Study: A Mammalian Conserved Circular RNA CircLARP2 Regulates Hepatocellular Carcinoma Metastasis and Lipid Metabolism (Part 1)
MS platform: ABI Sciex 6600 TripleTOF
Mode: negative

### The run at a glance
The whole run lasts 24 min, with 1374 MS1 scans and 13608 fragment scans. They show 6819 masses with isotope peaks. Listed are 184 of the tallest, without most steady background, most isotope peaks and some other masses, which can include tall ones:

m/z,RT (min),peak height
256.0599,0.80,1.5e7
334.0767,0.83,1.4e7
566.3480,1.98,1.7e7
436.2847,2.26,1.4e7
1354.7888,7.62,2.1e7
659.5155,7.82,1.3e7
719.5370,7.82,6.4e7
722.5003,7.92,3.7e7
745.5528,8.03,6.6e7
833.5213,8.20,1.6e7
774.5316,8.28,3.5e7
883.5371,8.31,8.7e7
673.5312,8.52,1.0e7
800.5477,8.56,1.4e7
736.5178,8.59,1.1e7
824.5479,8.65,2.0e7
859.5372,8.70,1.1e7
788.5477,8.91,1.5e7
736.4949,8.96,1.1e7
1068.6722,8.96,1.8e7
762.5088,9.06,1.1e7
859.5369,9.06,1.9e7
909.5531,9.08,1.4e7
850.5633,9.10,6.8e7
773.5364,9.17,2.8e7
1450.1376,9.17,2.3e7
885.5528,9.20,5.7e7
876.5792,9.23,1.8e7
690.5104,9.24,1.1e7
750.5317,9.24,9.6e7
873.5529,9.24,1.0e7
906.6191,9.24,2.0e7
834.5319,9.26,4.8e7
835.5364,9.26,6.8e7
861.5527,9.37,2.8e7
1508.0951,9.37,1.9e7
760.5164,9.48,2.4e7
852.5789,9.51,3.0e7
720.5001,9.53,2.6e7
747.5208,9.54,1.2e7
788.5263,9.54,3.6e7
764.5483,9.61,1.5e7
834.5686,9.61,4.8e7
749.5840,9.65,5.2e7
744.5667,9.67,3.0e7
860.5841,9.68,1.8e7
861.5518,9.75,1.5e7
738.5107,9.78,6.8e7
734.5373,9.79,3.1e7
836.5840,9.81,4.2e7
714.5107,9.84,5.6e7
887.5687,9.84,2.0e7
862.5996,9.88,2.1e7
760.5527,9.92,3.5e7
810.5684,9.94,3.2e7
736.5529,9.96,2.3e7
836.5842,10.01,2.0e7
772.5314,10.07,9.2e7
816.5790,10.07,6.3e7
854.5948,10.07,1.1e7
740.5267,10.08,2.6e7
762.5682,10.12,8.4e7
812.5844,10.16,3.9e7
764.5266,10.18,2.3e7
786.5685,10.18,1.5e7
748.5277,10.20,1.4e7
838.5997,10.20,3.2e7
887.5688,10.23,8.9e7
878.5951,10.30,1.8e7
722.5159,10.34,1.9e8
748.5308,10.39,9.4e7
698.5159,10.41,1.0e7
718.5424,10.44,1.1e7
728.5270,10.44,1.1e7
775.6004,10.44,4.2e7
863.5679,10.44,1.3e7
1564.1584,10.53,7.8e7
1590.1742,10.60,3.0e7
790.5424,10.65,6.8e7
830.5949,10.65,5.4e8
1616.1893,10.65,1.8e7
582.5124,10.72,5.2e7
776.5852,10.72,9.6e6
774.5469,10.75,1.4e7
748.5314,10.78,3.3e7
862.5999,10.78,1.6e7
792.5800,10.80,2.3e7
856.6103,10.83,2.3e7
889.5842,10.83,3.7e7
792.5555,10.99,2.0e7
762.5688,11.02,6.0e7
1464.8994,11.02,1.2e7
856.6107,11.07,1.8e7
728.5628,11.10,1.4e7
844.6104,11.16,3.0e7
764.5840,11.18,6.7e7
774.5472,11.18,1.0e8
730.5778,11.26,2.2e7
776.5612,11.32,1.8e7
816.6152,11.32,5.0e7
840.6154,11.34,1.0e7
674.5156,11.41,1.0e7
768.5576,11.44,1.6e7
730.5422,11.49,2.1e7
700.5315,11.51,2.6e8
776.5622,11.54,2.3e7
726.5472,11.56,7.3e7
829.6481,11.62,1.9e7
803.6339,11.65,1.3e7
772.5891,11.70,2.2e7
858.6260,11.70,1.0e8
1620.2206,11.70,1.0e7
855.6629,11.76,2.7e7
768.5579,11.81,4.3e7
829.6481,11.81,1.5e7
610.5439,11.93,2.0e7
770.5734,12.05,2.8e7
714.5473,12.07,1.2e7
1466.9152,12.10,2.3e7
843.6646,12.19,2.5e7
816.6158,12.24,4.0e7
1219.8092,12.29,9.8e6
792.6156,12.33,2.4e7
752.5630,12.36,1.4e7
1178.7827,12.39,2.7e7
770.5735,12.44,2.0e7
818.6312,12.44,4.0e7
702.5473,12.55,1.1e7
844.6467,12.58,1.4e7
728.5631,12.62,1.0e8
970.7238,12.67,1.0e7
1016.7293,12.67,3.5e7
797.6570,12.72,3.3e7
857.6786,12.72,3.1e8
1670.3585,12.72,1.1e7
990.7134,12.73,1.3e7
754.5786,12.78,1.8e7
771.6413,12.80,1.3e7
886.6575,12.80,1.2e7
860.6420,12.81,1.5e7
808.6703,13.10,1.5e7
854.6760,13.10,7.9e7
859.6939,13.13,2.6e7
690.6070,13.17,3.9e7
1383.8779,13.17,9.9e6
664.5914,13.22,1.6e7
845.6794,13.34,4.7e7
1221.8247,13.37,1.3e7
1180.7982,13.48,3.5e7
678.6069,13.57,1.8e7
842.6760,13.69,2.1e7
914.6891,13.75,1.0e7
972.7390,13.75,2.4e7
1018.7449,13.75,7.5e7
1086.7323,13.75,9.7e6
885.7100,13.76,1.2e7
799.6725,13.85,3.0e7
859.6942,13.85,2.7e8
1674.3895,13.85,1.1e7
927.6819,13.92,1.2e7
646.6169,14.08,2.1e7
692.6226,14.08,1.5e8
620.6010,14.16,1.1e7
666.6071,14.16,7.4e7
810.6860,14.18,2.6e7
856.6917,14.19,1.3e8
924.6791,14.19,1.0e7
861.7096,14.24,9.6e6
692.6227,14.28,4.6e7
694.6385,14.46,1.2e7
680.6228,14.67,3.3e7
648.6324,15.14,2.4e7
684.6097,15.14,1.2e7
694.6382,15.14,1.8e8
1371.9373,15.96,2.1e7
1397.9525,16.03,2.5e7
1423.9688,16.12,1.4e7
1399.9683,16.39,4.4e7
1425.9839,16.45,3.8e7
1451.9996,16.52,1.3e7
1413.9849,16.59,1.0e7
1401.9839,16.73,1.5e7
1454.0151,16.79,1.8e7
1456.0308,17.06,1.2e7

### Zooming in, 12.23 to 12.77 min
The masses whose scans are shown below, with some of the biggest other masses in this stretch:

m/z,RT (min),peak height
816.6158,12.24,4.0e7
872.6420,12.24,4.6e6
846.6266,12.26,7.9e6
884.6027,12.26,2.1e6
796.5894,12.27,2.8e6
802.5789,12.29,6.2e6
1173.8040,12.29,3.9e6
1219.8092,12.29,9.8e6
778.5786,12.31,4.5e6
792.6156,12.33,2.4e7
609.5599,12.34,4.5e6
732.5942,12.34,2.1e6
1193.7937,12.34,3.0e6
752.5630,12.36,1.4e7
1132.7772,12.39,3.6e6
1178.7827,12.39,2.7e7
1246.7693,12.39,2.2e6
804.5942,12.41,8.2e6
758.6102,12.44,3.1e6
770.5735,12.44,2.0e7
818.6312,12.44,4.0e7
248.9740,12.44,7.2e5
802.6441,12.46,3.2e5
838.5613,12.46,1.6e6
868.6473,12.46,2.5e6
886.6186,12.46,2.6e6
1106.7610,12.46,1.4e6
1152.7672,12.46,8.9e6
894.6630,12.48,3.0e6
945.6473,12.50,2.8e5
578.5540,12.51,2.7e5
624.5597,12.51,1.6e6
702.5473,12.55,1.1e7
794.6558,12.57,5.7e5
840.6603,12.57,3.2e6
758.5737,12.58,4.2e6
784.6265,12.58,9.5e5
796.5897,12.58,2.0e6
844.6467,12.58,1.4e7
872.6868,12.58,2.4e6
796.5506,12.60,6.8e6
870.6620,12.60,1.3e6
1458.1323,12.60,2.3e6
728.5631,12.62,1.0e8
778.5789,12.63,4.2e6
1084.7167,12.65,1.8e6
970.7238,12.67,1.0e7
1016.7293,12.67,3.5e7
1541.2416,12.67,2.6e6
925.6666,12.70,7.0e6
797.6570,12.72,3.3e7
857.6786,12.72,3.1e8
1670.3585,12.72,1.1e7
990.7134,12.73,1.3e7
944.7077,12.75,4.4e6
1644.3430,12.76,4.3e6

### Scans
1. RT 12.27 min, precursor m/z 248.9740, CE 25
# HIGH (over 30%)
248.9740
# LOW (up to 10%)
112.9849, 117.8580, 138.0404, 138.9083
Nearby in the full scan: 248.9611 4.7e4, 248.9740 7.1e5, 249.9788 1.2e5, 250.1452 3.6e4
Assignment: Reads as inorganic or metal-containing ion. Confidence 0.65.

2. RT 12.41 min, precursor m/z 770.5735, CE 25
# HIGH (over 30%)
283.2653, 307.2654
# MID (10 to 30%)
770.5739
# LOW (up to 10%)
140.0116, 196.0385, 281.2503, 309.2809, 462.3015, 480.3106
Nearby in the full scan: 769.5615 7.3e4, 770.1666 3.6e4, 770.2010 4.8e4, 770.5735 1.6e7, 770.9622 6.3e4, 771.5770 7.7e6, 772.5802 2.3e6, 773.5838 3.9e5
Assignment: Lipid: PE 18:0_20:2 (C43H82NO8P, [M-H]-).
Fragment ions:
770.5739: C43H81NO8P- precursor
480.3106: C23H47NO7P-
307.2654: C20H35O2-
283.2653: C18H35O2-

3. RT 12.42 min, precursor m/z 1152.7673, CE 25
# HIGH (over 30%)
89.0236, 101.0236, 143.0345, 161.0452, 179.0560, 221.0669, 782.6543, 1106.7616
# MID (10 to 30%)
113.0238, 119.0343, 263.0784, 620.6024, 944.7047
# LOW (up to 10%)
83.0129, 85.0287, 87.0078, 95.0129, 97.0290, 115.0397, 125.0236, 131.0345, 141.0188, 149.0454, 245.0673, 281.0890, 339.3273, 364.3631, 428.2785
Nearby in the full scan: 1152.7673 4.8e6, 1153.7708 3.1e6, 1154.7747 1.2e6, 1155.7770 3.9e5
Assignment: The ion is C59H110NO20-. Confidence 0.94. Likely class: Sphingolipids. This ion alone may not settle the call.
Fragment ions:
1106.7616: C58H108NO18- loss of CH2O2
782.6543: C46H88NO8-
263.0784: C10H15O8-
245.0673: C10H13O7-
221.0669: C8H13O7-
179.0560: C6H11O6-
161.0452: C6H9O5-
149.0454: C5H9O5-
143.0345: C6H7O4-
131.0345: C5H7O4-
113.0238: C5H5O3-
97.0290: C5H5O2-

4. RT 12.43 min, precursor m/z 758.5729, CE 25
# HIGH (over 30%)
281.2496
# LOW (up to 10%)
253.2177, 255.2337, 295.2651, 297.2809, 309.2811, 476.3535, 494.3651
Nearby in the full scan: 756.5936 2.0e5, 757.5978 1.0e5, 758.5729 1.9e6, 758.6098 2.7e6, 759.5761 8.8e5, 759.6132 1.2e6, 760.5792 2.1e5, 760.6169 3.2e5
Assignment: C42H81NO8P-; most likely C42H82NO8P as [M-H]-. No structure assigned. Confidence 0.96. Likely class: Glycerophospholipids.
Fragment ions:
309.2811: C20H37O2-
281.2496: C18H33O2-

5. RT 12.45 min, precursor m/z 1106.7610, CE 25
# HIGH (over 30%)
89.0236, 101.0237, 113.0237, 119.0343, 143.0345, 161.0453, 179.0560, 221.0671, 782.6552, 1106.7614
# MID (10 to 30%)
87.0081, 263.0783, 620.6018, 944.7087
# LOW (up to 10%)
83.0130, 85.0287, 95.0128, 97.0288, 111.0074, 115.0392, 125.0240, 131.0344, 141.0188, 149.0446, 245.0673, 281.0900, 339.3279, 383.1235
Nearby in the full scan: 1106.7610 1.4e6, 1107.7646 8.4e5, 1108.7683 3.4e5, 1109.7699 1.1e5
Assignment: Comes out with scan 3, which has this ion among its fragments, so it may be a piece broken off in the ion source. Without that clue: Tentatively CCCCCCCCCCCCCC=CC(O)C(COC1OC(COC2OC(CO)C(OC3OC(CO)C(O)C(O)C3O)C(O)C2O)C(O)C(O)C1O)NC(=O)CCCCCCCCCCCCCCCCCCCCC or a related isomer (C58H109NO18, [M-H]-). Confidence 0.52. Likely class: Sphingolipids.
Fragment ions:
1106.7614: C58H108NO18- precursor
944.7087: C52H98NO13-
782.6552: C46H88NO8-
620.6018: C40H78NO3-
263.0783: C10H15O8-
245.0673: C10H13O7-
221.0671: C8H13O7-
179.0560: C6H11O6-
161.0453: C6H9O5-
143.0345: C6H7O4-
131.0344: C5H7O4-
125.0240: C6H5O3-
87.0081: C3H3O3-

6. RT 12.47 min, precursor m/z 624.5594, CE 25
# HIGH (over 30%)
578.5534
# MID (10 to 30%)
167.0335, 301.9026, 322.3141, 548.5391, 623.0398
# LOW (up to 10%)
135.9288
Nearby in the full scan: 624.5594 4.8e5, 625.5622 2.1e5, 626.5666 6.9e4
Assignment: The ion is C38H74NO5-. Confidence 1.00. Likely class: Sphingolipids.
Fragment ions:
578.5534: C37H72NO3- loss of CH2O2

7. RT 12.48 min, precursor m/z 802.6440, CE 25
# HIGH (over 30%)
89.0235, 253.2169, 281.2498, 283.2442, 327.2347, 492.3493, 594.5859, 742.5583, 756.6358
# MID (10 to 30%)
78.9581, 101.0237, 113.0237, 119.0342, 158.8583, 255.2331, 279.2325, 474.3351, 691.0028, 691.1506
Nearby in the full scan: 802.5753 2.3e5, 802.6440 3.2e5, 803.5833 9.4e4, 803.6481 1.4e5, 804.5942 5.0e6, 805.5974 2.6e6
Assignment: The ion is C45H88NO10-.

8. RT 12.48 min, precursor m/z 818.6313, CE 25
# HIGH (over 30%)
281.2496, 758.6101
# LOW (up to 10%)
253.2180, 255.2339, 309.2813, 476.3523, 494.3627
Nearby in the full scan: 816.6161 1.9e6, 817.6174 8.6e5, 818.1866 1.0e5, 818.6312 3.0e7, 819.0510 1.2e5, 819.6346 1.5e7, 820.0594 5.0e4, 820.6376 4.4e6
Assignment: A weak lead: PC O-36:1, C44H88NO7P, [M+HCOO]-. Confidence 0.61.
Fragment ions:
758.6101: C43H85NO7P- loss of C2H4O2
494.3627: C25H53NO6P-
309.2813: C20H37O2-
281.2496: C18H33O2-

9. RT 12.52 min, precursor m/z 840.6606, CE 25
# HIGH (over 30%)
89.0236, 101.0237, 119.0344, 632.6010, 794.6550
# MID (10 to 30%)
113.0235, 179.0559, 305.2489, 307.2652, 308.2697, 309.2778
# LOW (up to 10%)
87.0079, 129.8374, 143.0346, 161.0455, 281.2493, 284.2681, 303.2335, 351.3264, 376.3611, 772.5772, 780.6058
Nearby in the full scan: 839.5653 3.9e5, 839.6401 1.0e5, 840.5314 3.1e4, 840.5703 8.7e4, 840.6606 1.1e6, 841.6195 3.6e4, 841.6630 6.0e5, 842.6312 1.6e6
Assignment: The ion is C48H90NO10-. Confidence 1.00.
Fragment ions:
794.6550: C47H88NO8- loss of CH2O2
632.6010: C41H78NO3-
307.2652: C20H35O2-
305.2489: C20H33O2-
303.2335: C20H31O2-
281.2493: C18H33O2-
179.0559: C6H11O6-
161.0455: C6H9O5-
143.0346: C6H7O4-
119.0344: C4H7O4-

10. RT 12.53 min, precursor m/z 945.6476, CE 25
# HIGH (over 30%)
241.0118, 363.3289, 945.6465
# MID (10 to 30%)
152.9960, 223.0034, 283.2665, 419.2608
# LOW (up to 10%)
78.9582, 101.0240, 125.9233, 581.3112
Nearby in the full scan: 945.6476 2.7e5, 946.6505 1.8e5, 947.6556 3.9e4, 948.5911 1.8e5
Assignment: The fragments point to phosphatidylinositol: PI 18:0_24:2, C51H95O13P, [M-H]-.
Fragment ions:
945.6465: C51H94O13P- precursor
581.3112: C27H50O11P-
419.2608: C28H35O3-
363.3289: C24H43O2-
241.0118: C6H10O8P-
152.9960: C3H6O5P-
101.0240: C4H5O3-

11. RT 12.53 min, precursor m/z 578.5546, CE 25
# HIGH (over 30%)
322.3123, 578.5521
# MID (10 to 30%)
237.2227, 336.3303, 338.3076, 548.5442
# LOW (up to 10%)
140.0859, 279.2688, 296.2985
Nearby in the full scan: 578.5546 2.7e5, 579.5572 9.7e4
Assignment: Appears at about the same time as scan 6, which has this ion among its fragments, so it may be a piece formed before the scan. From this scan alone: C37H72NO3-; most likely C37H73NO3 as [M-H]-. No structure assigned. Confidence 0.96. Likely class: Sphingolipids.
Fragment ions:
578.5521: C37H72NO3- precursor
548.5442: C36H70NO2- loss of CH2O
338.3076: C21H40NO2-
322.3123: C21H40NO-
237.2227: C16H29O-

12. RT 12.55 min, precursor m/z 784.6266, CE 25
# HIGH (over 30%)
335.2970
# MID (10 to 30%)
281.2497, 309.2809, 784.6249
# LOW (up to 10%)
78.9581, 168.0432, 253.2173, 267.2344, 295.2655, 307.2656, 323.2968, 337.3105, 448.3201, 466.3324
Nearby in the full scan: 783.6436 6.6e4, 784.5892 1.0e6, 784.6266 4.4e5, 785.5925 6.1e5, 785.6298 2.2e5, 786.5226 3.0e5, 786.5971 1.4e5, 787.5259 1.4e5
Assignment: C45H87NO7P-; most likely C45H88NO7P as [M-H]-. No structure assigned. Confidence 1.00. Likely class: Glycerophospholipids.
Fragment ions:
784.6249: C45H87NO7P- precursor
466.3324: C23H49NO6P-
335.2970: C22H39O2-
323.2968: C21H39O2-
309.2809: C20H37O2-
307.2656: C20H35O2-
295.2655: C19H35O2-
281.2497: C18H33O2-

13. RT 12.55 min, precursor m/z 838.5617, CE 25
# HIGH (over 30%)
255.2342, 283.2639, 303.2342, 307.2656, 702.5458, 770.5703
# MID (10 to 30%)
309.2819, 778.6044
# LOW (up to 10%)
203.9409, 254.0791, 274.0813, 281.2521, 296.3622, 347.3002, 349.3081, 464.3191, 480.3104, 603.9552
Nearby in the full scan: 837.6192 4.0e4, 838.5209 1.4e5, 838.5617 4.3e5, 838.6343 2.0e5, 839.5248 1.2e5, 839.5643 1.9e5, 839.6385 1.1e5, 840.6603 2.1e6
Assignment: Elutes with scan 2, and together they fit one molecule, C43H82NO8P, as [M-H]- there and [M-H+HCOONa]- here. Likely the lipid PE 38:2 (C43H82NO8P, [M-H+HCOONa]-). This ion alone may not settle the call. Confidence 0.87.
Fragment ions:
480.3104: C23H47NO7P-
307.2656: C20H35O2-
303.2342: C20H31O2-
255.2342: C16H31O2-
254.0791: C6H18NNaO6P-

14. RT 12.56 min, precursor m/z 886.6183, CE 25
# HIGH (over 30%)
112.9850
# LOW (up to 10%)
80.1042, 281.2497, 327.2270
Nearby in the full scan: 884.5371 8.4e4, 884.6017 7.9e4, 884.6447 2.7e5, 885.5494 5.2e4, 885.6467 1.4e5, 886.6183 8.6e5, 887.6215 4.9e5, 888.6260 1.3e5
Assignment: Elutes with scan 8, and the two masses fit one molecule, C44H88NO7P, as [M+HCOO]- there and [M+HCOO+HCOONa]- here. So this ion is probably C46H90NNaO11P-.

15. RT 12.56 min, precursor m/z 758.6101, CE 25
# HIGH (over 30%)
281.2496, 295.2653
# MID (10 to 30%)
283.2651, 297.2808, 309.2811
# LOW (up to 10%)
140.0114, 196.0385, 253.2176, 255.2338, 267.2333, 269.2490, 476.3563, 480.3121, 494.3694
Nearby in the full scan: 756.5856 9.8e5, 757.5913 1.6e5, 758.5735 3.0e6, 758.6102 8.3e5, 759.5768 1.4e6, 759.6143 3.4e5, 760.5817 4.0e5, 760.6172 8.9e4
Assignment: Elutes with scan 8, whose fragments include this mass, so it may be a piece broken off in the ion source. Without that clue: C43H85NO7P-; most likely C43H86NO7P as [M-H]-. No structure assigned. Confidence 0.93. The spectrum may be mixed.
Fragment ions:
309.2811: C20H37O2-
297.2808: C19H37O2-
295.2653: C19H35O2-
283.2651: C18H35O2-
281.2496: C18H33O2-

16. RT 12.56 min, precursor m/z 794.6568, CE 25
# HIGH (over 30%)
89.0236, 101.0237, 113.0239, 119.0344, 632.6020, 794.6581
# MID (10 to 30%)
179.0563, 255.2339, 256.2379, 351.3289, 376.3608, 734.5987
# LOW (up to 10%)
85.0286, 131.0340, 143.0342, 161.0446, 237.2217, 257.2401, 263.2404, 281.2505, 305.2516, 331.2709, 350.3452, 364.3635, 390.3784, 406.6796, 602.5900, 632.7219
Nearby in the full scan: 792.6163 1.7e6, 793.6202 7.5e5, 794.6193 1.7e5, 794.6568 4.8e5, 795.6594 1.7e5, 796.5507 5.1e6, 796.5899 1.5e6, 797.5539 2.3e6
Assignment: Comes out with scan 9, whose fragments include this mass, so it may be a piece formed before the scan. Going by this scan only: [M-H]- of HexCer 41:2;O2, C47H89NO8. Confidence 0.97.
Fragment ions:
794.6581: C47H88NO8- precursor
632.6020: C41H78NO3-
602.5900: C40H76NO2-
351.3289: C23H43O2-
255.2339: C16H31O2-
179.0563: C6H11O6-
119.0344: C4H7O4-
113.0239: C5H5O3-

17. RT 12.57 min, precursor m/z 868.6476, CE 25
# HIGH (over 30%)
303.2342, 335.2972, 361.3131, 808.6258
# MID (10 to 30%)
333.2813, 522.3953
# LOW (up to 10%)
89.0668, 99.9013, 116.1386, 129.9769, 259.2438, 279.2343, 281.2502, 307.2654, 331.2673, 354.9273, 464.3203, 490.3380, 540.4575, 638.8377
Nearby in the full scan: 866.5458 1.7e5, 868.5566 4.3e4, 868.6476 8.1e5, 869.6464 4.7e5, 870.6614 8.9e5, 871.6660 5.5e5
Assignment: C49H91NO9P-; most likely C48H90NO7P as [M+HCOO]-. No structure assigned. Confidence 0.89. Likely class: Glycerophospholipids.
Fragment ions:
808.6258: C47H87NO7P- loss of C2H4O2
540.4575: C32H63NO3P-
522.3953: C27H57NO6P-
361.3131: C24H41O2-
335.2972: C22H39O2-
333.2813: C22H37O2-
307.2654: C20H35O2-
303.2342: C20H31O2-
281.2502: C18H33O2-
279.2343: C18H31O2-
259.2438: C19H31-

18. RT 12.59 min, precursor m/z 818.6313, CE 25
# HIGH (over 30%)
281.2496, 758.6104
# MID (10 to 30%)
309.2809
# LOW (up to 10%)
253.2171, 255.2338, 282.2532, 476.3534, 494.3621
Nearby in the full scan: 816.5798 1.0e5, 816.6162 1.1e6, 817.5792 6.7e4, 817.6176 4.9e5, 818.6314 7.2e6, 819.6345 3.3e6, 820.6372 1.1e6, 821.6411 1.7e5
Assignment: A weak lead: PC O-36:1, C44H88NO7P, [M+HCOO]-. Confidence 0.61.
Fragment ions:
758.6104: C43H85NO7P- loss of C2H4O2
494.3621: C25H53NO6P-
309.2809: C20H37O2-
281.2496: C18H33O2-
253.2171: C16H29O2-

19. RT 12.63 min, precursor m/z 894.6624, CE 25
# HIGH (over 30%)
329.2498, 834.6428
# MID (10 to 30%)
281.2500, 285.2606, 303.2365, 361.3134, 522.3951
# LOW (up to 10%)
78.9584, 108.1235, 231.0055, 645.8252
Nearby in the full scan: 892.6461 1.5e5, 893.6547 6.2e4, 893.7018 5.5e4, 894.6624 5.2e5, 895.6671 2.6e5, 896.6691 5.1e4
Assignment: A weak lead: PC O-42:5, C50H92NO7P, [M+HCOO]-. Confidence 0.67.
Fragment ions:
834.6428: C49H89NO7P- loss of C2H4O2
522.3951: C27H57NO6P-
329.2498: C22H33O2-
285.2606: C21H33-
281.2500: C18H33O2-
78.9584: O3P-

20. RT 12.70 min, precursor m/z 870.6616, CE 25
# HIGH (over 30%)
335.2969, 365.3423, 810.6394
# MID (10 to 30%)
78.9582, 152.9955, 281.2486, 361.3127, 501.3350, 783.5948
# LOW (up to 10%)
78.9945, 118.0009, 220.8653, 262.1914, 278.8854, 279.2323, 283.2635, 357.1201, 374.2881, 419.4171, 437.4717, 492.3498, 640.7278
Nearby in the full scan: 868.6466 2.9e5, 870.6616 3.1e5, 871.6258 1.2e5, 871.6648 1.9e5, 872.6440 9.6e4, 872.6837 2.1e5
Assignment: A weak lead: PC O-40:3, C48H92NO7P, [M+HCOO]-. A better scan would help confirm this. Confidence 0.52.
Fragment ions:
810.6394: C47H89NO7P- loss of C2H4O2
783.5948: C45H84O8P- loss of C4H9NO
361.3127: C24H41O2-
335.2969: C22H39O2-
281.2486: C18H33O2-
152.9955: C3H6O5P-

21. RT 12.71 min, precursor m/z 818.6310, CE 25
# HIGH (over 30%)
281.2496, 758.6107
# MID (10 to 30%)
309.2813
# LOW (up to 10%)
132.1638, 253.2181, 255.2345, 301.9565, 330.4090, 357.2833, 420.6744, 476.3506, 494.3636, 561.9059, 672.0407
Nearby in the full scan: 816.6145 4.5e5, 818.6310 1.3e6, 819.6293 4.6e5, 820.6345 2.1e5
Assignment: A weak lead: PC O-36:1, C44H88NO7P, [M+HCOO]-. Confidence 0.61.
Fragment ions:
758.6107: C43H85NO7P- loss of C2H4O2
494.3636: C25H53NO6P-
309.2813: C20H37O2-
281.2496: C18H33O2-
255.2345: C16H31O2-

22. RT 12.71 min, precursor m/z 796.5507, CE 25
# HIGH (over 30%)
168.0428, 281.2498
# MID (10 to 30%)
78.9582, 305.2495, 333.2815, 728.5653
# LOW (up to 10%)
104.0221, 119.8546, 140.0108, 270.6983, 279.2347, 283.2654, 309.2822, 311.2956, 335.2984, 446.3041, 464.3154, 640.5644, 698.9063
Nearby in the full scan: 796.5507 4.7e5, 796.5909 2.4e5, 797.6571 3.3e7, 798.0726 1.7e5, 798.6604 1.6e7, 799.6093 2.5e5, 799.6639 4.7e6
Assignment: Likely the lipid PE O-36:2 (C41H80NO7P, [M-H+HCOONa]-). This ion alone may not settle the call. Confidence 0.90.
Fragment ions:
464.3154: C23H47NO6P-
333.2815: C22H37O2-
311.2956: C20H39O2-
305.2495: C20H33O2-
283.2654: C18H35O2-
281.2498: C18H33O2-

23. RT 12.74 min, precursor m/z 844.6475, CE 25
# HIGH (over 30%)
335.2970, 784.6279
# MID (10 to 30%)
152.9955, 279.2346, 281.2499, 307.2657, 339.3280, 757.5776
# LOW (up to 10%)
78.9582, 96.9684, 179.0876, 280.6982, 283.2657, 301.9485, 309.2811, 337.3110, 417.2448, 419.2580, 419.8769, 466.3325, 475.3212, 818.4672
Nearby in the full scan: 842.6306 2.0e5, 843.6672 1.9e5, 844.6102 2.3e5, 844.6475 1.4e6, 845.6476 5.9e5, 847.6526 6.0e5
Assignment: A weak lead: PC O-38:2, C46H90NO7P, [M+HCOO]-. Confidence 0.63.
Fragment ions:
757.5776: C43H82O8P- loss of C4H9NO
475.3212: C25H48O6P-
466.3325: C23H49NO6P-
339.3280: C22H43O2-
335.2970: C22H39O2-
307.2657: C20H35O2-
283.2657: C18H35O2-
281.2499: C18H33O2-
279.2346: C18H31O2-
152.9955: C3H6O5P-

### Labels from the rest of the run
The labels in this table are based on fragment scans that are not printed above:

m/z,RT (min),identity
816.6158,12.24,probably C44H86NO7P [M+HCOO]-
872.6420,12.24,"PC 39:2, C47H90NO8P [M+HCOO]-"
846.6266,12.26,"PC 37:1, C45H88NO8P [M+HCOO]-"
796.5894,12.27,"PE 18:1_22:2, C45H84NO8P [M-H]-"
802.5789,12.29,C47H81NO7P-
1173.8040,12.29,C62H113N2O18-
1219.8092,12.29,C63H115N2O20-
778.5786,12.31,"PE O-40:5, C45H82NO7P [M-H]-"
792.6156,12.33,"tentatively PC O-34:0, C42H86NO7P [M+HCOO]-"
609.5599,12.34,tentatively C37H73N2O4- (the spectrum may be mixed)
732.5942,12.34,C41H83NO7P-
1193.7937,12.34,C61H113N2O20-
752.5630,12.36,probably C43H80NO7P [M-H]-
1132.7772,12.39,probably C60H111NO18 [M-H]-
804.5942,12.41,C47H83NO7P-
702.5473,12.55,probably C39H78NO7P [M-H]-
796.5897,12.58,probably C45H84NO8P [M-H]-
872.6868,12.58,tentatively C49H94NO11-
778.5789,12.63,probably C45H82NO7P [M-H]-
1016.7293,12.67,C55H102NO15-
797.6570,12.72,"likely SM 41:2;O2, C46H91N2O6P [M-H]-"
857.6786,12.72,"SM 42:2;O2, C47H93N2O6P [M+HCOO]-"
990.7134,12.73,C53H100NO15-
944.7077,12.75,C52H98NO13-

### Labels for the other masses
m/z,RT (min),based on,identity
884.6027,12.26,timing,probably [M+HCOO+HCOONa]- of the molecule that gives 816.6158 (C44H86NO7P)
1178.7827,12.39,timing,probably [M+HCOO]- of the molecule that gives 1132.7772 (C60H111NO18)
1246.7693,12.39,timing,probably [M+CF3COO]- of the molecule that gives 1132.7772 (C60H111NO18)
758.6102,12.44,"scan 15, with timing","C43H85NO7P-, probably an in-source fragment of the molecule that gives 818.6312 (tentatively PC O-36:1)"
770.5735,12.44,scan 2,"PE 18:0_20:2, C43H82NO8P [M-H]-"
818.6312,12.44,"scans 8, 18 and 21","tentatively PC O-36:1, C44H88NO7P [M+HCOO]-"
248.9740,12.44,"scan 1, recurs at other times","probably an inorganic or metal-containing ion (perhaps background, or a peak's tail)"
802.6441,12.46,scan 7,probably C45H88NO10-
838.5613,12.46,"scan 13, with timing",probably [M-H+HCOONa]- of the molecule that gives 770.5735 (PE 18:0_20:2)
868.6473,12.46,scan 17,probably C48H90NO7P [M+HCOO]-
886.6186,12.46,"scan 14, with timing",probably [M+HCOO+HCOONa]- of the molecule that gives 818.6312 (tentatively PC O-36:1)
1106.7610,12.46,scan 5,"tentatively CCCCCCCCCCCCCC=CC(O)C(COC1OC(COC2OC(CO)C(OC3OC(CO)C(O)C(O)C3O)C(O)C2O)C(O)C(O)C1O)NC(=O)CCCCCCCCCCCCCCCCCCCCC or an isomer, C58H109NO18 [M-H]-"
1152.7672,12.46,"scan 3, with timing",probably [M+HCOO]- of the molecule that gives 1106.7610 (C58H109NO18)
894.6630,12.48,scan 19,"tentatively PC O-42:5, C50H92NO7P [M+HCOO]-"
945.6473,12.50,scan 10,"PI 18:0_24:2, C51H95O13P [M-H]-"
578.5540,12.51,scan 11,probably C37H73NO3 [M-H]-
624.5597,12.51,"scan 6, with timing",probably [M+HCOO]- of the molecule that gives 578.5540 (C37H73NO3)
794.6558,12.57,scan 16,"HexCer 41:2;O2, C47H89NO8 [M-H]-"
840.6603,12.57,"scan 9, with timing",probably [M+HCOO]- of the molecule that gives 794.6558 (HexCer 41:2;O2)
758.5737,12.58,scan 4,probably C42H82NO8P [M-H]-
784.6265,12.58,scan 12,probably C45H88NO7P [M-H]-
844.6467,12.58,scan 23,"tentatively PC O-38:2, C46H90NO7P [M+HCOO]-"
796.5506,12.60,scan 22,"likely PE O-36:2, C41H80NO7P [M-H+HCOONa]-"
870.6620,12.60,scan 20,"tentatively PC O-40:3, C48H92NO7P [M+HCOO]-"
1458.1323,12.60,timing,probably [2M-H]- of the molecule that gives 796.5506 (likely PE O-36:2)
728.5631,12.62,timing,probably [M-H]- of the molecule that gives 796.5506 (likely PE O-36:2)
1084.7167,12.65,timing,probably [M+HCOO+HCOONa]- of the molecule that gives 1016.7293 (C54H101NO13)
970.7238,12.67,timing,probably [M-H]- of the molecule that gives 1016.7293 (C54H101NO13)
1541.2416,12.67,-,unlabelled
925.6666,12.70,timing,probably [M+HCOO+HCOONa]- of the molecule that gives 857.6786 (SM 42:2;O2)
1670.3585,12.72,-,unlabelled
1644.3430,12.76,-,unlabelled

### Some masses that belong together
- At 12.24 min, 2 masses probably come from one molecule, C44H86NO7P: 816.6158 [M+HCOO]- and 884.6027 [M+HCOO+HCOONa]-.
- At 12.39 min, 3 masses probably come from one molecule, C60H111NO18: 1132.7772 [M-H]-, 1178.7827 [M+HCOO]- and 1246.7693 [M+CF3COO]-.
- At 12.44 min, 2 masses probably come from one molecule, PE 18:0_20:2 (C43H82NO8P): 770.5735 [M-H]- and 838.5613 [M-H+HCOONa]-.
- At 12.44 min, 3 masses probably come from one molecule, tentatively PC O-36:1 (C44H88NO7P): 818.6312 [M+HCOO]-, 886.6186 [M+HCOO+HCOONa]- and 758.6102 fragment.
- At 12.46 min, 2 masses probably come from one molecule, tentatively CCCCCCCCCCCCCC=CC(O)C(COC1OC(COC2OC(CO)C(OC3OC(CO)C(O)C(O)C3O)C(O)C2O)C(O)C(O)C1O)NC(=O)CCCCCCCCCCCCCCCCCCCCC or an isomer (C58H109NO18): 1106.7610 [M-H]- and 1152.7672 [M+HCOO]-.
- At 12.51 min, 2 masses probably come from one molecule, C37H73NO3: 578.5540 [M-H]- and 624.5597 [M+HCOO]-.
- At 12.57 min, 2 masses probably come from one molecule, HexCer 41:2;O2 (C47H89NO8): 794.6558 [M-H]- and 840.6603 [M+HCOO]-.
- At 12.60 min, 3 masses probably come from one molecule, likely PE O-36:2 (C41H80NO7P): 796.5506 [M-H+HCOONa]-, 728.5631 [M-H]- and 1458.1323 [2M-H]-.
- At 12.67 min, 3 masses probably come from one molecule, C54H101NO13: 1016.7293 [M+HCOO]-, 970.7238 [M-H]- and 1084.7167 [M+HCOO+HCOONa]-.
- At 12.72 min, 2 masses probably come from one molecule, SM 42:2;O2 (C47H93N2O6P): 857.6786 [M+HCOO]- and 925.6666 [M+HCOO+HCOONa]-.